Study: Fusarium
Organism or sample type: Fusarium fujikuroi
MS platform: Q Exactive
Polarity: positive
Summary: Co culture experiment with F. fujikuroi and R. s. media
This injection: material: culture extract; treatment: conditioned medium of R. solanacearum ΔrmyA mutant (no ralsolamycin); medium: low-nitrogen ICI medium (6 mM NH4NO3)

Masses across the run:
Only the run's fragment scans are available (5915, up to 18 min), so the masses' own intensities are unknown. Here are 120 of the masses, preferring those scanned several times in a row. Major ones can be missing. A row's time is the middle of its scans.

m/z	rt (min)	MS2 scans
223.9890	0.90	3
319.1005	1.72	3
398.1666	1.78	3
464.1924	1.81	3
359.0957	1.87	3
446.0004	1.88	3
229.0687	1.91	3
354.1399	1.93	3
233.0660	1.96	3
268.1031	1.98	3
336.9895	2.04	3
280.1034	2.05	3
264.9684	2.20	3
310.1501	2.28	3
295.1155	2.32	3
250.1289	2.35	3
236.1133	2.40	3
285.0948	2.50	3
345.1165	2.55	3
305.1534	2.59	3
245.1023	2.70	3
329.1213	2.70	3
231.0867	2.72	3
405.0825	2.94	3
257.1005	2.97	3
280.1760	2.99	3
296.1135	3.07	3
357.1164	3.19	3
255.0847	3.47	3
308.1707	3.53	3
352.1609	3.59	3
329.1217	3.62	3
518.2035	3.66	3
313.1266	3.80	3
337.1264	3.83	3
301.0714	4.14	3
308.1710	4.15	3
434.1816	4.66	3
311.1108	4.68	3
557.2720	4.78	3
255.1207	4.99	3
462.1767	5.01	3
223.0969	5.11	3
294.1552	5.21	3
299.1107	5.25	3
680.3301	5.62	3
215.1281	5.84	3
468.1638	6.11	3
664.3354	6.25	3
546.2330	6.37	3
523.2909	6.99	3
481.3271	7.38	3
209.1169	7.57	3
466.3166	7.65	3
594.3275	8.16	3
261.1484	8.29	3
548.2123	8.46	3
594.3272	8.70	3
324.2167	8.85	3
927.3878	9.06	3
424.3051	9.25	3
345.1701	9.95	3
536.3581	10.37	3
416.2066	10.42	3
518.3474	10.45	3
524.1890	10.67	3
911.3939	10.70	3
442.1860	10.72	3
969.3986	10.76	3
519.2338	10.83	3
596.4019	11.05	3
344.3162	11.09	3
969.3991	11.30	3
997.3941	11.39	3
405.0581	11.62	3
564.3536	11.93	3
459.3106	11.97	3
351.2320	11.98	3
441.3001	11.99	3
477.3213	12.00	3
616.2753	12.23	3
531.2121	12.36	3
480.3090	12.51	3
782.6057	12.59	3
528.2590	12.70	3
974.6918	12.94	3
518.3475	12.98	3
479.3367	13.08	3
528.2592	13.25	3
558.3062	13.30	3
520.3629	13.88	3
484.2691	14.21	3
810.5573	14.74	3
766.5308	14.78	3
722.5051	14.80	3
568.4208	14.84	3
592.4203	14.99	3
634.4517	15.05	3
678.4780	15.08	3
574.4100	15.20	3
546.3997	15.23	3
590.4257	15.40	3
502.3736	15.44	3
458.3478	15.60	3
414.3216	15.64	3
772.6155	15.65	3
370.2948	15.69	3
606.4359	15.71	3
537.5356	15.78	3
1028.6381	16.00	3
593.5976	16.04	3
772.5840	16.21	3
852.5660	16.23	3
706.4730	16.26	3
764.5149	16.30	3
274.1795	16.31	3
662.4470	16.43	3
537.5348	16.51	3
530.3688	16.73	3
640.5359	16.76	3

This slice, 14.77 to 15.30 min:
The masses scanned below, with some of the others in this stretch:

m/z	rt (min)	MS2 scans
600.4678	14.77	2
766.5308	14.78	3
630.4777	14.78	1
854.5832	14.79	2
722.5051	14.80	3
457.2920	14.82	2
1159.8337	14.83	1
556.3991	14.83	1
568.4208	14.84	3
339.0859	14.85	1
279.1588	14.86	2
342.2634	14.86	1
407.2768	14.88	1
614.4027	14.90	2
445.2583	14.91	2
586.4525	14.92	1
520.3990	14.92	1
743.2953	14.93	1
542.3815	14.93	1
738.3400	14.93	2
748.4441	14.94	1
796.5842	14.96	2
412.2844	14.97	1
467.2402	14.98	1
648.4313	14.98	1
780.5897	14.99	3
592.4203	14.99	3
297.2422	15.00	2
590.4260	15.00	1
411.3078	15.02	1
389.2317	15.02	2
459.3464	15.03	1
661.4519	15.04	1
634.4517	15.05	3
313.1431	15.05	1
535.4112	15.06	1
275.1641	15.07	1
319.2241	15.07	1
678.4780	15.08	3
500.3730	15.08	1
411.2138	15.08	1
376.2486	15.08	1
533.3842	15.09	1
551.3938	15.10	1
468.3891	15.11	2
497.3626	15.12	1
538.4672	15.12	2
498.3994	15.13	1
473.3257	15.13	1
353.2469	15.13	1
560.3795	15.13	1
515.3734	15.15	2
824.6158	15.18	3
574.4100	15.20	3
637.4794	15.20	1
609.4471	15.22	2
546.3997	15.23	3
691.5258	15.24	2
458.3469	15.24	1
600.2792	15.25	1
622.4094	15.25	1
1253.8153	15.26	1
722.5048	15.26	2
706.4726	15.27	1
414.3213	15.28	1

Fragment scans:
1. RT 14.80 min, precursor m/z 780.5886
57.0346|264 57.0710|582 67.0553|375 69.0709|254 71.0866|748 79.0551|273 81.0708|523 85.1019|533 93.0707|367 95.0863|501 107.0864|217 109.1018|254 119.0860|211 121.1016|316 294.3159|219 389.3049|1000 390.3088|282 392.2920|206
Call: Ion formula C45H83NO7P+; adduct and structure open. Likely class: Glycerophospholipids.
Peak formulas, by exact mass:
m/z 392.2920 C24H40O4+•
m/z 389.3049 C25H41O3+
m/z 294.3159 C20H40N+
m/z 121.1016 C9H13+
m/z 119.0860 C9H11+
m/z 109.1018 C8H13+
m/z 107.0864 C8H11+
m/z 95.0863 C7H11+
m/z 93.0707 C7H9+
m/z 85.1019 C6H13+
m/z 81.0708 C6H9+
m/z 79.0551 C6H7+
m/z 71.0866 C5H11+
m/z 69.0709 C5H9+
m/z 67.0553 C5H7+
m/z 57.0710 C4H9+
m/z 57.0346 C3H5O+

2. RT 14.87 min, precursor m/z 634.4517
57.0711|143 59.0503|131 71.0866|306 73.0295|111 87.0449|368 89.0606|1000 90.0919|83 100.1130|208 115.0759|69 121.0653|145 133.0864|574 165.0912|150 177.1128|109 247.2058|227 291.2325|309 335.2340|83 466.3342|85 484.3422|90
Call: Ion formula C33H64NO10+; adduct and structure open.
Peak formulas, by exact mass:
m/z 291.2325 C19H31O2+
m/z 247.2058 C17H27O+
m/z 177.1128 C8H17O4+
m/z 165.0912 C10H13O2+
m/z 133.0864 C6H13O3+
m/z 121.0653 C8H9O+
m/z 115.0759 C6H11O2+
m/z 89.0606 C4H9O2+
m/z 87.0449 C4H7O2+
m/z 73.0295 C3H5O2+
m/z 71.0866 C5H11+
m/z 59.0503 C3H7O+
m/z 57.0711 C4H9+

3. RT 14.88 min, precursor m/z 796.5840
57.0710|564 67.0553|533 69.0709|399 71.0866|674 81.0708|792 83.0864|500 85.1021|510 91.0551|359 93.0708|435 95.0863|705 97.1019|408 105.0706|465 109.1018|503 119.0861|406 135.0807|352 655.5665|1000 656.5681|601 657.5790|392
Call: Lipid: PE 40:4 (C45H82NO8P, [M+H]+). Sum composition; the individual chains are not resolved.
Peak formulas, by exact mass:
m/z 655.5665 C43H75O4+
m/z 135.0807 C9H11O+
m/z 119.0861 C9H11+
m/z 109.1018 C8H13+
m/z 105.0706 C8H9+
m/z 97.1019 C7H13+
m/z 95.0863 C7H11+
m/z 93.0708 C7H9+
m/z 91.0551 C7H7+
m/z 85.1021 C6H13+
m/z 83.0864 C6H11+
m/z 81.0708 C6H9+
m/z 71.0866 C5H11+
m/z 69.0709 C5H9+
m/z 67.0553 C5H7+
m/z 57.0710 C4H9+

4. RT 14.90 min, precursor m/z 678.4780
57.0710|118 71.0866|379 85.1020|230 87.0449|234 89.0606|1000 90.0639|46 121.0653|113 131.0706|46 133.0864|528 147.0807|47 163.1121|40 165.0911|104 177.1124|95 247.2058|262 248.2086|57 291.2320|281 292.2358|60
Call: C35H68NO11+; most likely C35H64O11 as [M+NH4]+. No structure assigned. Likely class: Phenol ethers.
Chance of each structure for C35H64O11 [M+NH4]+:
CCCCCCCCCc1ccc(OCCOCCOCCOCCOCCOCCOCCOCCOCCOCCO)cc1 (0.29)
CCCCCCC(C)(C)c1ccc(OCCOCCOCCOCCOCCOCCOCCOCCOCCOCCO)cc1 (0.14)
CC(C)C(C)CC(C)(C)c1ccc(OCCOCCOCCOCCOCCOCCOCCOCCOCCOCCO)cc1 (0.06)
CC(C)CCCCCCc1ccc(OCCOCCOCCOCCOCCOCCOCCOCCOCCOCCO)cc1 (0.03)
something else (0.48)
Peak formulas, by exact mass:
m/z 291.2320 C19H31O2+
m/z 247.2058 C17H27O+
m/z 177.1124 C8H17O4+
m/z 165.0911 C10H13O2+
m/z 163.1121 C11H15O+
m/z 147.0807 C10H11O+
m/z 133.0864 C6H13O3+
m/z 131.0706 C6H11O3+
m/z 121.0653 C8H9O+
m/z 89.0606 C4H9O2+
m/z 87.0449 C4H7O2+
m/z 85.1020 C6H13+
m/z 71.0866 C5H11+
m/z 57.0710 C4H9+

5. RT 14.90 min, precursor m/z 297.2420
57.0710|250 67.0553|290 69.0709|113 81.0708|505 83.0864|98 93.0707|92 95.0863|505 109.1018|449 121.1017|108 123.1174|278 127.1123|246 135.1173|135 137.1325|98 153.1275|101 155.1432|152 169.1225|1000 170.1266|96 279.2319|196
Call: Ion formula C18H33O3+; adduct and structure open.
Peak formulas, by exact mass:
m/z 279.2319 C18H31O2+ loss of H2O
m/z 169.1225 C10H17O2+
m/z 155.1432 C10H19O+
m/z 153.1275 C10H17O+
m/z 137.1325 C10H17+
m/z 135.1173 C10H15+
m/z 127.1123 C8H15O+
m/z 123.1174 C9H15+
m/z 121.1017 C9H13+
m/z 109.1018 C8H13+
m/z 95.0863 C7H11+
m/z 93.0707 C7H9+
m/z 83.0864 C6H11+
m/z 81.0708 C6H9+
m/z 69.0709 C5H9+
m/z 67.0553 C5H7+
m/z 57.0710 C4H9+

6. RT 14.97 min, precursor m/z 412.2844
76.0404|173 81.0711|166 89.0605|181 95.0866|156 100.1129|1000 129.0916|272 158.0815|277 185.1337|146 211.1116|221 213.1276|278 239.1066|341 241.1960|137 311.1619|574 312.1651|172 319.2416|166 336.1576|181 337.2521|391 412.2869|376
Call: Ion formula probably C26H38NO3+. May be an in-source fragment.
Peak formulas, by exact mass:
m/z 412.2869 precursor
m/z 241.1960 C18H25+
m/z 239.1066 C16H15O2+
m/z 213.1276 C15H17O+
m/z 211.1116 C15H15O+
m/z 185.1337 C14H17+
m/z 158.0815 C7H12NO3+
m/z 129.0916 C7H13O2+
m/z 100.1129 C6H14N+
m/z 95.0866 C7H11+
m/z 81.0711 C6H9+
m/z 76.0404 C2H6NO2+

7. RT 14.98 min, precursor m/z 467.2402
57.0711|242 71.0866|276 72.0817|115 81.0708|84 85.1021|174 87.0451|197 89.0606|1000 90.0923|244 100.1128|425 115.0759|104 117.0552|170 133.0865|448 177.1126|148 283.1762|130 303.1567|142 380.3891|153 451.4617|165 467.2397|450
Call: C26H36NaO6+; most likely C26H36O6 as [M+Na]+. No structure assigned. This ion alone may not settle the call.
Peak formulas, by exact mass:
m/z 467.2397 precursor
m/z 303.1567 C16H24NaO4+
m/z 117.0552 C5H9O3+
m/z 115.0759 C6H11O2+
m/z 87.0451 C4H7O2+
m/z 85.1021 C6H13+
m/z 81.0708 C6H9+
m/z 71.0866 C5H11+
m/z 57.0711 C4H9+

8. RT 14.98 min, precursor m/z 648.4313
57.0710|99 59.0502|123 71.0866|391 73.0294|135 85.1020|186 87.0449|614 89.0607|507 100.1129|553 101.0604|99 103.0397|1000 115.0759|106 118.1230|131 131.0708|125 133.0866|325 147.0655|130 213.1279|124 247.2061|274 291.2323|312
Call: Ion formula C33H62NO11+; adduct and structure open.
Peak formulas, by exact mass:
m/z 291.2323 C19H31O2+
m/z 247.2061 C17H27O+
m/z 213.1279 C15H17O+
m/z 147.0655 C6H11O4+
m/z 133.0866 C6H13O3+
m/z 131.0708 C6H11O3+
m/z 115.0759 C6H11O2+
m/z 103.0397 C4H7O3+
m/z 101.0604 C5H9O2+
m/z 89.0607 C4H9O2+
m/z 87.0449 C4H7O2+
m/z 85.1020 C6H13+
m/z 73.0294 C3H5O2+
m/z 71.0866 C5H11+
m/z 59.0502 C3H7O+
m/z 57.0710 C4H9+

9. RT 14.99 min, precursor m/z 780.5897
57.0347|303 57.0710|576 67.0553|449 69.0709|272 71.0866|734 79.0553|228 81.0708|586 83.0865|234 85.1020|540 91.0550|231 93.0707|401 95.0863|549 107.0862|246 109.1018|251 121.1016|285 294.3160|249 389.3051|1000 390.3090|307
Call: Ion formula C45H83NO7P+; adduct and structure open. Likely class: Glycerophospholipids.
Peak formulas, by exact mass:
m/z 389.3051 C25H41O3+
m/z 294.3160 C20H40N+
m/z 121.1016 C9H13+
m/z 109.1018 C8H13+
m/z 107.0862 C8H11+
m/z 95.0863 C7H11+
m/z 93.0707 C7H9+
m/z 91.0550 C7H7+
m/z 85.1020 C6H13+
m/z 83.0865 C6H11+
m/z 81.0708 C6H9+
m/z 79.0553 C6H7+
m/z 71.0866 C5H11+
m/z 69.0709 C5H9+
m/z 67.0553 C5H7+
m/z 57.0710 C4H9+
m/z 57.0347 C3H5O+

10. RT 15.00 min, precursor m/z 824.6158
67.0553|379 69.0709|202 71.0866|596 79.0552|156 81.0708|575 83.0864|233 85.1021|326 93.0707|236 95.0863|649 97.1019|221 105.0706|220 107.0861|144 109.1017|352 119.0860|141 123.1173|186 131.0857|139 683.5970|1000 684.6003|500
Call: [M+H]+ of PE 42:4, C47H86NO8P (rule-based lipid annotation). Sum composition; the individual chains are not resolved.
Peak formulas, by exact mass:
m/z 683.5970 C45H79O4+
m/z 131.0857 C10H11+
m/z 123.1173 C9H15+
m/z 119.0860 C9H11+
m/z 109.1017 C8H13+
m/z 107.0861 C8H11+
m/z 105.0706 C8H9+
m/z 97.1019 C7H13+
m/z 95.0863 C7H11+
m/z 93.0707 C7H9+
m/z 85.1021 C6H13+
m/z 83.0864 C6H11+
m/z 81.0708 C6H9+
m/z 79.0552 C6H7+
m/z 71.0866 C5H11+
m/z 69.0709 C5H9+
m/z 67.0553 C5H7+

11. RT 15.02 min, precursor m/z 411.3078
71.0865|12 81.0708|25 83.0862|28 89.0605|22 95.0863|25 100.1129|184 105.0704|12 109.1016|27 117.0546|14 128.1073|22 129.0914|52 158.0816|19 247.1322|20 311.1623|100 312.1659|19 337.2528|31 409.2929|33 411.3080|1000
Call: By mass alone: 158.0816 C7H12NO3+, 129.0914 C7H13O2+, 128.1073 C7H14NO+, 117.0546 C5H9O3+, 109.1016 C8H13+, 105.0704 C8H9+, 100.1129 C6H14N+, 95.0863 C7H11+, 89.0605 C4H9O2+, 83.0862 C6H11+, 81.0708 C6H9+, 71.0865 C5H11+.

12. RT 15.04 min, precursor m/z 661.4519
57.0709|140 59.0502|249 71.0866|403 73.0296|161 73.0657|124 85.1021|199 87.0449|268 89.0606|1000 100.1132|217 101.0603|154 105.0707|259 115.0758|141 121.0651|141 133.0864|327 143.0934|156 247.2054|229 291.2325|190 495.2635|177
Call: Comes out with scan 4, and the two masses fit one molecule, C35H64O11, as [M+NH4]+ there and [M+H]+ here. [M+H]+ of C35H64O11; a weak lead is CCCCCCCCCc1ccc(OCCOCCOCCOCCOCCOCCOCCOCCOCCOCCO)cc1 or something close to it. Likely class: Phenol ethers.
Chance of each structure for C35H64O11 [M+H]+:
CCCCCCCCCc1ccc(OCCOCCOCCOCCOCCOCCOCCOCCOCCOCCO)cc1 (0.33)
CC(C)CC(C)CC(C)c1ccc(OCCOCCOCCOCCOCCOCCOCCOCCOCCOCCO)cc1 (0.08)
CC(C)C(C)CC(C)(C)c1ccc(OCCOCCOCCOCCOCCOCCOCCOCCOCCOCCO)cc1 (0.06)
CCCCCCC(C)(C)c1ccc(OCCOCCOCCOCCOCCOCCOCCOCCOCCOCCO)cc1 (0.04)
CCCCCCCCCc1ccccc1OCCOCCOCCOCCOCCOCCOCCOCCOCCOCCO (0.03)
something else (0.46)
Peak formulas, by exact mass:
m/z 291.2325 C19H31O2+
m/z 133.0864 C6H13O3+
m/z 121.0651 C8H9O+
m/z 115.0758 C6H11O2+
m/z 105.0707 C8H9+
m/z 101.0603 C5H9O2+
m/z 89.0606 C4H9O2+
m/z 87.0449 C4H7O2+
m/z 85.1021 C6H13+
m/z 73.0657 C4H9O+
m/z 73.0296 C3H5O2+
m/z 71.0866 C5H11+
m/z 59.0502 C3H7O+
m/z 57.0709 C4H9+

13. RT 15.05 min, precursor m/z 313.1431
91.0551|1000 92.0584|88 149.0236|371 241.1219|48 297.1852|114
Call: [M+H]+ of C19H20O4; a weak lead is Benzyl butyl phthalate, CCCCOC(=O)c1ccccc1C(=O)OCc1ccccc1 or something close to it. Likely class: Benzene and substituted derivatives.
Peak formulas, by exact mass:
m/z 149.0236 C8H5O3+
m/z 91.0551 C7H7+

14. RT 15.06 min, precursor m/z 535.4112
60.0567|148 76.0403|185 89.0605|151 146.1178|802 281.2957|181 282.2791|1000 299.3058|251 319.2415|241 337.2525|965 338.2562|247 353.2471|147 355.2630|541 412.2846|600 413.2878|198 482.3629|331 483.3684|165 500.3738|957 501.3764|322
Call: Ion formula probably C31H55N2O5+.

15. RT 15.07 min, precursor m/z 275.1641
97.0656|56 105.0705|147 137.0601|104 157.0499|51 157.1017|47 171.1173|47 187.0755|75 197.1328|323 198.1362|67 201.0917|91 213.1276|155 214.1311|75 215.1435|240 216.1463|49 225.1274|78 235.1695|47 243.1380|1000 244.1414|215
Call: C17H23O3+; most likely C17H22O3 as [M+H]+. No structure assigned.
Peak formulas, by exact mass:
m/z 243.1380 C16H19O2+ loss of CH4O
m/z 225.1274 C16H17O+
m/z 215.1435 C15H19O+ loss of C2H4O2
m/z 213.1276 C15H17O+ loss of C2H6O2
m/z 201.0917 C13H13O2+ loss of C4H10O
m/z 197.1328 C15H17+ loss of C2H6O3
m/z 187.0755 C12H11O2+ loss of C5H12O
m/z 171.1173 C13H15+
m/z 157.1017 C12H13+
m/z 137.0601 C8H9O2+
m/z 105.0705 C8H9+
m/z 97.0656 C6H9O+

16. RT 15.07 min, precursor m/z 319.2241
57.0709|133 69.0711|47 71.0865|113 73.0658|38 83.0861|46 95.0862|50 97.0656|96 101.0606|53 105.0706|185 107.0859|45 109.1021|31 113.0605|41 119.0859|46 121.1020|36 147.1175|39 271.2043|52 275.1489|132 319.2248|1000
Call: Probably FA 18:2;O, C18H32O3, as [M+Na]+. This ion alone may not settle the call.
Peak formulas, by exact mass:
m/z 319.2248 precursor
m/z 271.2043 C17H28NaO+ loss of CH4O2
m/z 147.1175 C11H15+
m/z 121.1020 C9H13+
m/z 119.0859 C9H11+
m/z 113.0605 C6H9O2+
m/z 109.1021 C8H13+
m/z 107.0859 C8H11+
m/z 105.0706 C8H9+
m/z 101.0606 C5H9O2+
m/z 97.0656 C6H9O+
m/z 95.0862 C7H11+
m/z 83.0861 C6H11+
m/z 73.0658 C4H9O+
m/z 71.0865 C5H11+
m/z 69.0711 C5H9+
m/z 57.0709 C4H9+

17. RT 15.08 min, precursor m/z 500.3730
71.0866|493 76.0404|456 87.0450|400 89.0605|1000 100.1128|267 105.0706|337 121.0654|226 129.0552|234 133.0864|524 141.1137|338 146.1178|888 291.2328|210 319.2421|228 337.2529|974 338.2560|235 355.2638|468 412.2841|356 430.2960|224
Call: Ion formula C31H50NO4+; adduct and structure open. This ion alone may not settle the call.
Peak formulas, by exact mass:
m/z 430.2960 C26H40NO4+ loss of C5H10
m/z 355.2638 C24H35O2+
m/z 337.2529 C24H33O+
m/z 291.2328 C19H31O2+
m/z 146.1178 C7H16NO2+
m/z 129.0552 C6H9O3+
m/z 121.0654 C8H9O+
m/z 105.0706 C8H9+
m/z 100.1128 C6H14N+
m/z 87.0450 C4H7O2+
m/z 76.0404 C2H6NO2+
m/z 71.0866 C5H11+

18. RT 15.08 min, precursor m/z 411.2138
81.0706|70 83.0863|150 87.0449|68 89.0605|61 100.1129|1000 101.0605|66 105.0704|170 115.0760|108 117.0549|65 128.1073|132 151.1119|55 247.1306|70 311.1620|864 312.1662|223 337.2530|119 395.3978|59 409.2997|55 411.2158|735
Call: Ion formula probably C23H32NaO5+. This ion alone may not settle the call.

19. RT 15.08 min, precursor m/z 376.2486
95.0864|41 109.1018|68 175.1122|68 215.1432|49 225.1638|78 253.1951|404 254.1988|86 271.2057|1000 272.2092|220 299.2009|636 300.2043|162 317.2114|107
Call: C22H34NO4+; most likely C22H30O4 as [M+NH4]+. No structure assigned.
Peak formulas, by exact mass:
m/z 317.2114 C20H29O3+ loss of C2H5NO
m/z 299.2009 C20H27O2+ loss of C2H7NO2
m/z 271.2057 C19H27O+
m/z 253.1951 C19H25+
m/z 225.1638 C17H21+
m/z 215.1432 C15H19O+
m/z 175.1122 C12H15O+
m/z 109.1018 C8H13+
m/z 95.0864 C7H11+

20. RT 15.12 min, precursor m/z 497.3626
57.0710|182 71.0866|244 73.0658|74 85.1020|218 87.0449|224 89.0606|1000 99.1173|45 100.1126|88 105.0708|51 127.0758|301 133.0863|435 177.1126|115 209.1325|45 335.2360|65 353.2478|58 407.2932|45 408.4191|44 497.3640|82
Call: By mass alone: 133.0863 C6H13O3+, 127.0758 C7H11O2+, 105.0708 C8H9+, 100.1126 C6H14N+, 89.0606 C4H9O2+, 87.0449 C4H7O2+, 85.1020 C6H13+. Often a marker: 133.0863 (polyethylene glycol unit), 89.0606 (polyethylene glycol unit); isomers are possible.

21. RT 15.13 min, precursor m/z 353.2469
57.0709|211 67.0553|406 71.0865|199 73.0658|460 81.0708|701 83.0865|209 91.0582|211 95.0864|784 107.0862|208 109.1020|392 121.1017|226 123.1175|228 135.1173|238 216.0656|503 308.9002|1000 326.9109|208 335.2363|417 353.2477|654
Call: Ion formula probably C24H33O2+.
Peak formulas, by exact mass:
m/z 353.2477 precursor
m/z 135.1173 C10H15+
m/z 123.1175 C9H15+
m/z 121.1017 C9H13+
m/z 109.1020 C8H13+
m/z 107.0862 C8H11+
m/z 95.0864 C7H11+
m/z 83.0865 C6H11+
m/z 81.0708 C6H9+
m/z 73.0658 C4H9O+
m/z 71.0865 C5H11+
m/z 67.0553 C5H7+
m/z 57.0709 C4H9+

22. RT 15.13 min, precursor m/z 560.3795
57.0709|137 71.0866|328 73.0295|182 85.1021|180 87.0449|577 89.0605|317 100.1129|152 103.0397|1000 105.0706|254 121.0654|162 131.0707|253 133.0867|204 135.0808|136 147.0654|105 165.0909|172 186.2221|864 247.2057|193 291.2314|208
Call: Ion formula C29H54NO9+; adduct and structure open.
Peak formulas, by exact mass:
m/z 247.2057 C17H27O+
m/z 186.2221 C12H28N+
m/z 165.0909 C10H13O2+
m/z 147.0654 C6H11O4+
m/z 135.0808 C9H11O+
m/z 133.0867 C6H13O3+
m/z 131.0707 C6H11O3+
m/z 121.0654 C8H9O+
m/z 105.0706 C8H9+
m/z 103.0397 C4H7O3+
m/z 89.0605 C4H9O2+
m/z 87.0449 C4H7O2+
m/z 85.1021 C6H13+
m/z 73.0295 C3H5O2+
m/z 71.0866 C5H11+
m/z 57.0709 C4H9+

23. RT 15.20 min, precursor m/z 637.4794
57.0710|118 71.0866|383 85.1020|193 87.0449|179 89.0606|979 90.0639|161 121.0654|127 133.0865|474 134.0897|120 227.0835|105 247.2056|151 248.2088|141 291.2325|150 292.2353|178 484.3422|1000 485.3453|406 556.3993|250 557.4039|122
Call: By mass alone: 133.0865 C6H13O3+, 121.0654 C8H9O+, 89.0606 C4H9O2+, 87.0449 C4H7O2+, 85.1020 C6H13+. Often a marker: 133.0865 (polyethylene glycol unit), 89.0606 (polyethylene glycol unit); isomers are possible.

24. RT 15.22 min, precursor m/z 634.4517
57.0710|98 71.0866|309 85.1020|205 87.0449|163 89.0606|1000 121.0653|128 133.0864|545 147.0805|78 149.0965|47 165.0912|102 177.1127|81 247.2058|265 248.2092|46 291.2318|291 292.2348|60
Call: Putatively Nonoxynol-9 (C33H60O10, [M+NH4]+): C(CC)CCCCCCc1ccc(OCCOCCOCCOCCOCCOCCOCCOCCOCCO)cc1. Class: Benzenoids / Phenol ethers.
Peak formulas, by exact mass:
m/z 291.2318 C19H31O2+
m/z 247.2058 C17H27O+
m/z 177.1127 C8H17O4+
m/z 165.0912 C10H13O2+
m/z 149.0965 C10H13O+
m/z 147.0805 C10H11O+
m/z 133.0864 C6H13O3+
m/z 121.0653 C8H9O+
m/z 89.0606 C4H9O2+
m/z 87.0449 C4H7O2+
m/z 85.1020 C6H13+
m/z 71.0866 C5H11+
m/z 57.0710 C4H9+

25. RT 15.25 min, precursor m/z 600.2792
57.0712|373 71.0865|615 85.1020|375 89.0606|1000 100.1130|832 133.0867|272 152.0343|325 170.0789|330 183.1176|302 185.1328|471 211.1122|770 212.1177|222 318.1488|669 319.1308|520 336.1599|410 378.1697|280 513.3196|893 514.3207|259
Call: Ion formula probably C32H42NO10+.
Peak formulas, by exact mass:
m/z 378.1697 C23H24NO4+
m/z 336.1599 C21H22NO3+
m/z 318.1488 C21H20NO2+
m/z 211.1122 C15H15O+
m/z 185.1328 C14H17+
m/z 183.1176 C14H15+
m/z 152.0343 C7H6NO3+
m/z 133.0867 C6H13O3+
m/z 100.1130 C6H14N+
m/z 89.0606 C4H9O2+
m/z 85.1020 C6H13+
m/z 71.0865 C5H11+

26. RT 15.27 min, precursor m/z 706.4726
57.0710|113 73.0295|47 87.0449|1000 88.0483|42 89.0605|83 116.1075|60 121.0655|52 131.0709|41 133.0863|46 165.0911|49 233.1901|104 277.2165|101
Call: C36H68NO12+; most likely C36H64O12 as [M+NH4]+. No structure assigned.
Chance of each structure for C36H64O12 [M+NH4]+:
CCCCCCCCc1ccc(OCCOCCOCCOCCOCCOCCOCCOCCOCCOCCOC(C)=O)cc1 (0.45)
CCCCCCCCc1ccc(OCCOCCOCCOCCOCCOCCOCCOCCOCCOCCC(=O)OC)cc1 (0.07)
something else (0.48)
Peak formulas, by exact mass:
m/z 277.2165 C18H29O2+
m/z 233.1901 C16H25O+
m/z 165.0911 C10H13O2+
m/z 133.0863 C6H13O3+
m/z 131.0709 C6H11O3+
m/z 121.0655 C8H9O+
m/z 89.0605 C4H9O2+
m/z 87.0449 C4H7O2+
m/z 73.0295 C3H5O2+
m/z 57.0710 C4H9+

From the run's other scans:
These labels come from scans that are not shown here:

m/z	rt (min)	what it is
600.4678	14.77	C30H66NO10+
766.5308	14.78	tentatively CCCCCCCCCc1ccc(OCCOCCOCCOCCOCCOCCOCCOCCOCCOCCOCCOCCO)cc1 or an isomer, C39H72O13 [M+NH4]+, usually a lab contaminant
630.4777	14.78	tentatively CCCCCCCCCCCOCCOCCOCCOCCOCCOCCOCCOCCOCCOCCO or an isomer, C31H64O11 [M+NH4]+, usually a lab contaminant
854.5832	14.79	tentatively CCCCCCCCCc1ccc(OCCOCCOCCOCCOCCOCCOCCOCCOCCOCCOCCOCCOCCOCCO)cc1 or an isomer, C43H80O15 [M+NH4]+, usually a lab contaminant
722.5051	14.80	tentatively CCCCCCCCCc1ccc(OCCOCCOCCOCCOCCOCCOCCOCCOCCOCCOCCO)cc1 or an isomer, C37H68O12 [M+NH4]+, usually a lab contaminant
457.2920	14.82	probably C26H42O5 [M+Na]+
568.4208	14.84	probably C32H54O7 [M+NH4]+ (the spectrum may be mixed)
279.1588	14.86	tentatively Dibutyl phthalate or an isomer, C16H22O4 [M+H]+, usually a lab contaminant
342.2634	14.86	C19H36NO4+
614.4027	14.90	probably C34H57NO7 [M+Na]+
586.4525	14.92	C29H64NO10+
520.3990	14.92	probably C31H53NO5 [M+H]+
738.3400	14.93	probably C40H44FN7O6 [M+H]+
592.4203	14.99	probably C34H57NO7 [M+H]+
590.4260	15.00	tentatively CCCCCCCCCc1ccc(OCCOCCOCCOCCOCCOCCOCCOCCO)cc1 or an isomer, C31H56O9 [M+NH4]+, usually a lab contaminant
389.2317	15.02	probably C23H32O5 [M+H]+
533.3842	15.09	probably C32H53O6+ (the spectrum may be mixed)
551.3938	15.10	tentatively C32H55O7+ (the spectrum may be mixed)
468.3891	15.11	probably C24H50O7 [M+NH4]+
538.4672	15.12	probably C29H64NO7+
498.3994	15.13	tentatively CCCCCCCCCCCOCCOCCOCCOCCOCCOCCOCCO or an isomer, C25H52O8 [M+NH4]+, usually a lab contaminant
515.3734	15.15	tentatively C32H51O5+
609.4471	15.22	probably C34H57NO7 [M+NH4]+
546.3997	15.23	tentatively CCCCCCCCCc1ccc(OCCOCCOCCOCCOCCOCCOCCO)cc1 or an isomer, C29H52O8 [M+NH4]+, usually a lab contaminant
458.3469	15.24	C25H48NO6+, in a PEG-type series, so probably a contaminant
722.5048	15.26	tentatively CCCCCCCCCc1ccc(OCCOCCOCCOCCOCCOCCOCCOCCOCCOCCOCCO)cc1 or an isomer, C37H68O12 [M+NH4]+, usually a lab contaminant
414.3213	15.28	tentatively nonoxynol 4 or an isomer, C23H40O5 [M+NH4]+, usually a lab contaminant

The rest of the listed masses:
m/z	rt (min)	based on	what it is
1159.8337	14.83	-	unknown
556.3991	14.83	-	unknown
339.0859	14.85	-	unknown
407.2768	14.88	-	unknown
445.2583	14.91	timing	probably [M+H]+ of the molecule that gives 467.2402 (C26H36O6)
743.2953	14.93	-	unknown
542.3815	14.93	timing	probably [M+Na]+ of the molecule that gives 520.3990 (C31H53NO5)
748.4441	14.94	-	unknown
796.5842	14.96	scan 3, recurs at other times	PE 40:4, C45H82NO8P [M+H]+ (perhaps background, or a peak's tail)
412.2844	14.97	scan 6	tentatively C26H38NO3+
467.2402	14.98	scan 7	probably C26H36O6 [M+Na]+
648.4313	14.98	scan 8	C33H62NO11+
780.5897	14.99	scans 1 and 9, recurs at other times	C45H83NO7P+ (perhaps background, or a peak's tail)
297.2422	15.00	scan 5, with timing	probably [M+H]+ of the molecule that gives 319.2241 (likely FA 18:2;O)
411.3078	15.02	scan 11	unknown
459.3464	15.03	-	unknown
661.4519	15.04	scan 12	tentatively CCCCCCCCCc1ccc(OCCOCCOCCOCCOCCOCCOCCOCCOCCOCCO)cc1 or an isomer, C35H64O11 [M+H]+, usually a lab contaminant
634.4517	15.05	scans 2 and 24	putatively Nonoxynol-9, C33H60O10 [M+NH4]+, usually a lab contaminant
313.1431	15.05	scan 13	tentatively Benzyl butyl phthalate or an isomer, C19H20O4 [M+H]+, usually a lab contaminant
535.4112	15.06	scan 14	tentatively C31H55N2O5+
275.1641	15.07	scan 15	probably C17H22O3 [M+H]+
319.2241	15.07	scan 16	likely FA 18:2;O, C18H32O3 [M+Na]+
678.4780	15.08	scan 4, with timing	probably [M+NH4]+ of the molecule that gives 661.4519 (C35H64O11), usually a lab contaminant
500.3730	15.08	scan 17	probably C31H50NO4+
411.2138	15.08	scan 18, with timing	probably [M+Na]+ of the molecule that gives 389.2317 (C23H32O5)
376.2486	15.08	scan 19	probably C22H30O4 [M+NH4]+
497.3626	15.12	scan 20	unknown
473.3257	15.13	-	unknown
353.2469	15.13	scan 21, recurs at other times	tentatively C24H33O2+ (perhaps background, or a peak's tail)
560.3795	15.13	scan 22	C29H54NO9+
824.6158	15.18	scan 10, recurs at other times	PE 42:4, C47H86NO8P [M+H]+ (perhaps background, or a peak's tail)
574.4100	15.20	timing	probably [M+H-H2O]+ of the molecule that gives 609.4471 (C34H57NO7)
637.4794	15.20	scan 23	unknown
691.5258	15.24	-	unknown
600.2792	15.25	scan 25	tentatively C32H42NO10+
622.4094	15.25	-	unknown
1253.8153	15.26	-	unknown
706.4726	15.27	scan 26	probably C36H64O12 [M+NH4]+

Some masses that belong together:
- At 14.92 min, 2 masses probably come from one molecule, C31H53NO5: 520.3990 [M+H]+ and 542.3815 [M+Na]+.
- At 14.98 min, 2 masses probably come from one molecule, C26H36O6: 467.2402 [M+Na]+ and 445.2583 [M+H]+.
- At 15.02 min, 2 masses probably come from one molecule, C23H32O5: 389.2317 [M+H]+ and 411.2138 [M+Na]+.
- At 15.04 min, 2 masses probably come from one molecule, tentatively CCCCCCCCCc1ccc(OCCOCCOCCOCCOCCOCCOCCOCCOCCOCCO)cc1 or an isomer (C35H64O11), usually a lab contaminant: 661.4519 [M+H]+ and 678.4780 [M+NH4]+.
- At 15.07 min, 2 masses probably come from one molecule, likely FA 18:2;O (C18H32O3): 319.2241 [M+Na]+ and 297.2422 [M+H]+.
- At 15.22 min, 2 masses probably come from one molecule, C34H57NO7: 609.4471 [M+NH4]+ and 574.4100 [M+H-H2O]+.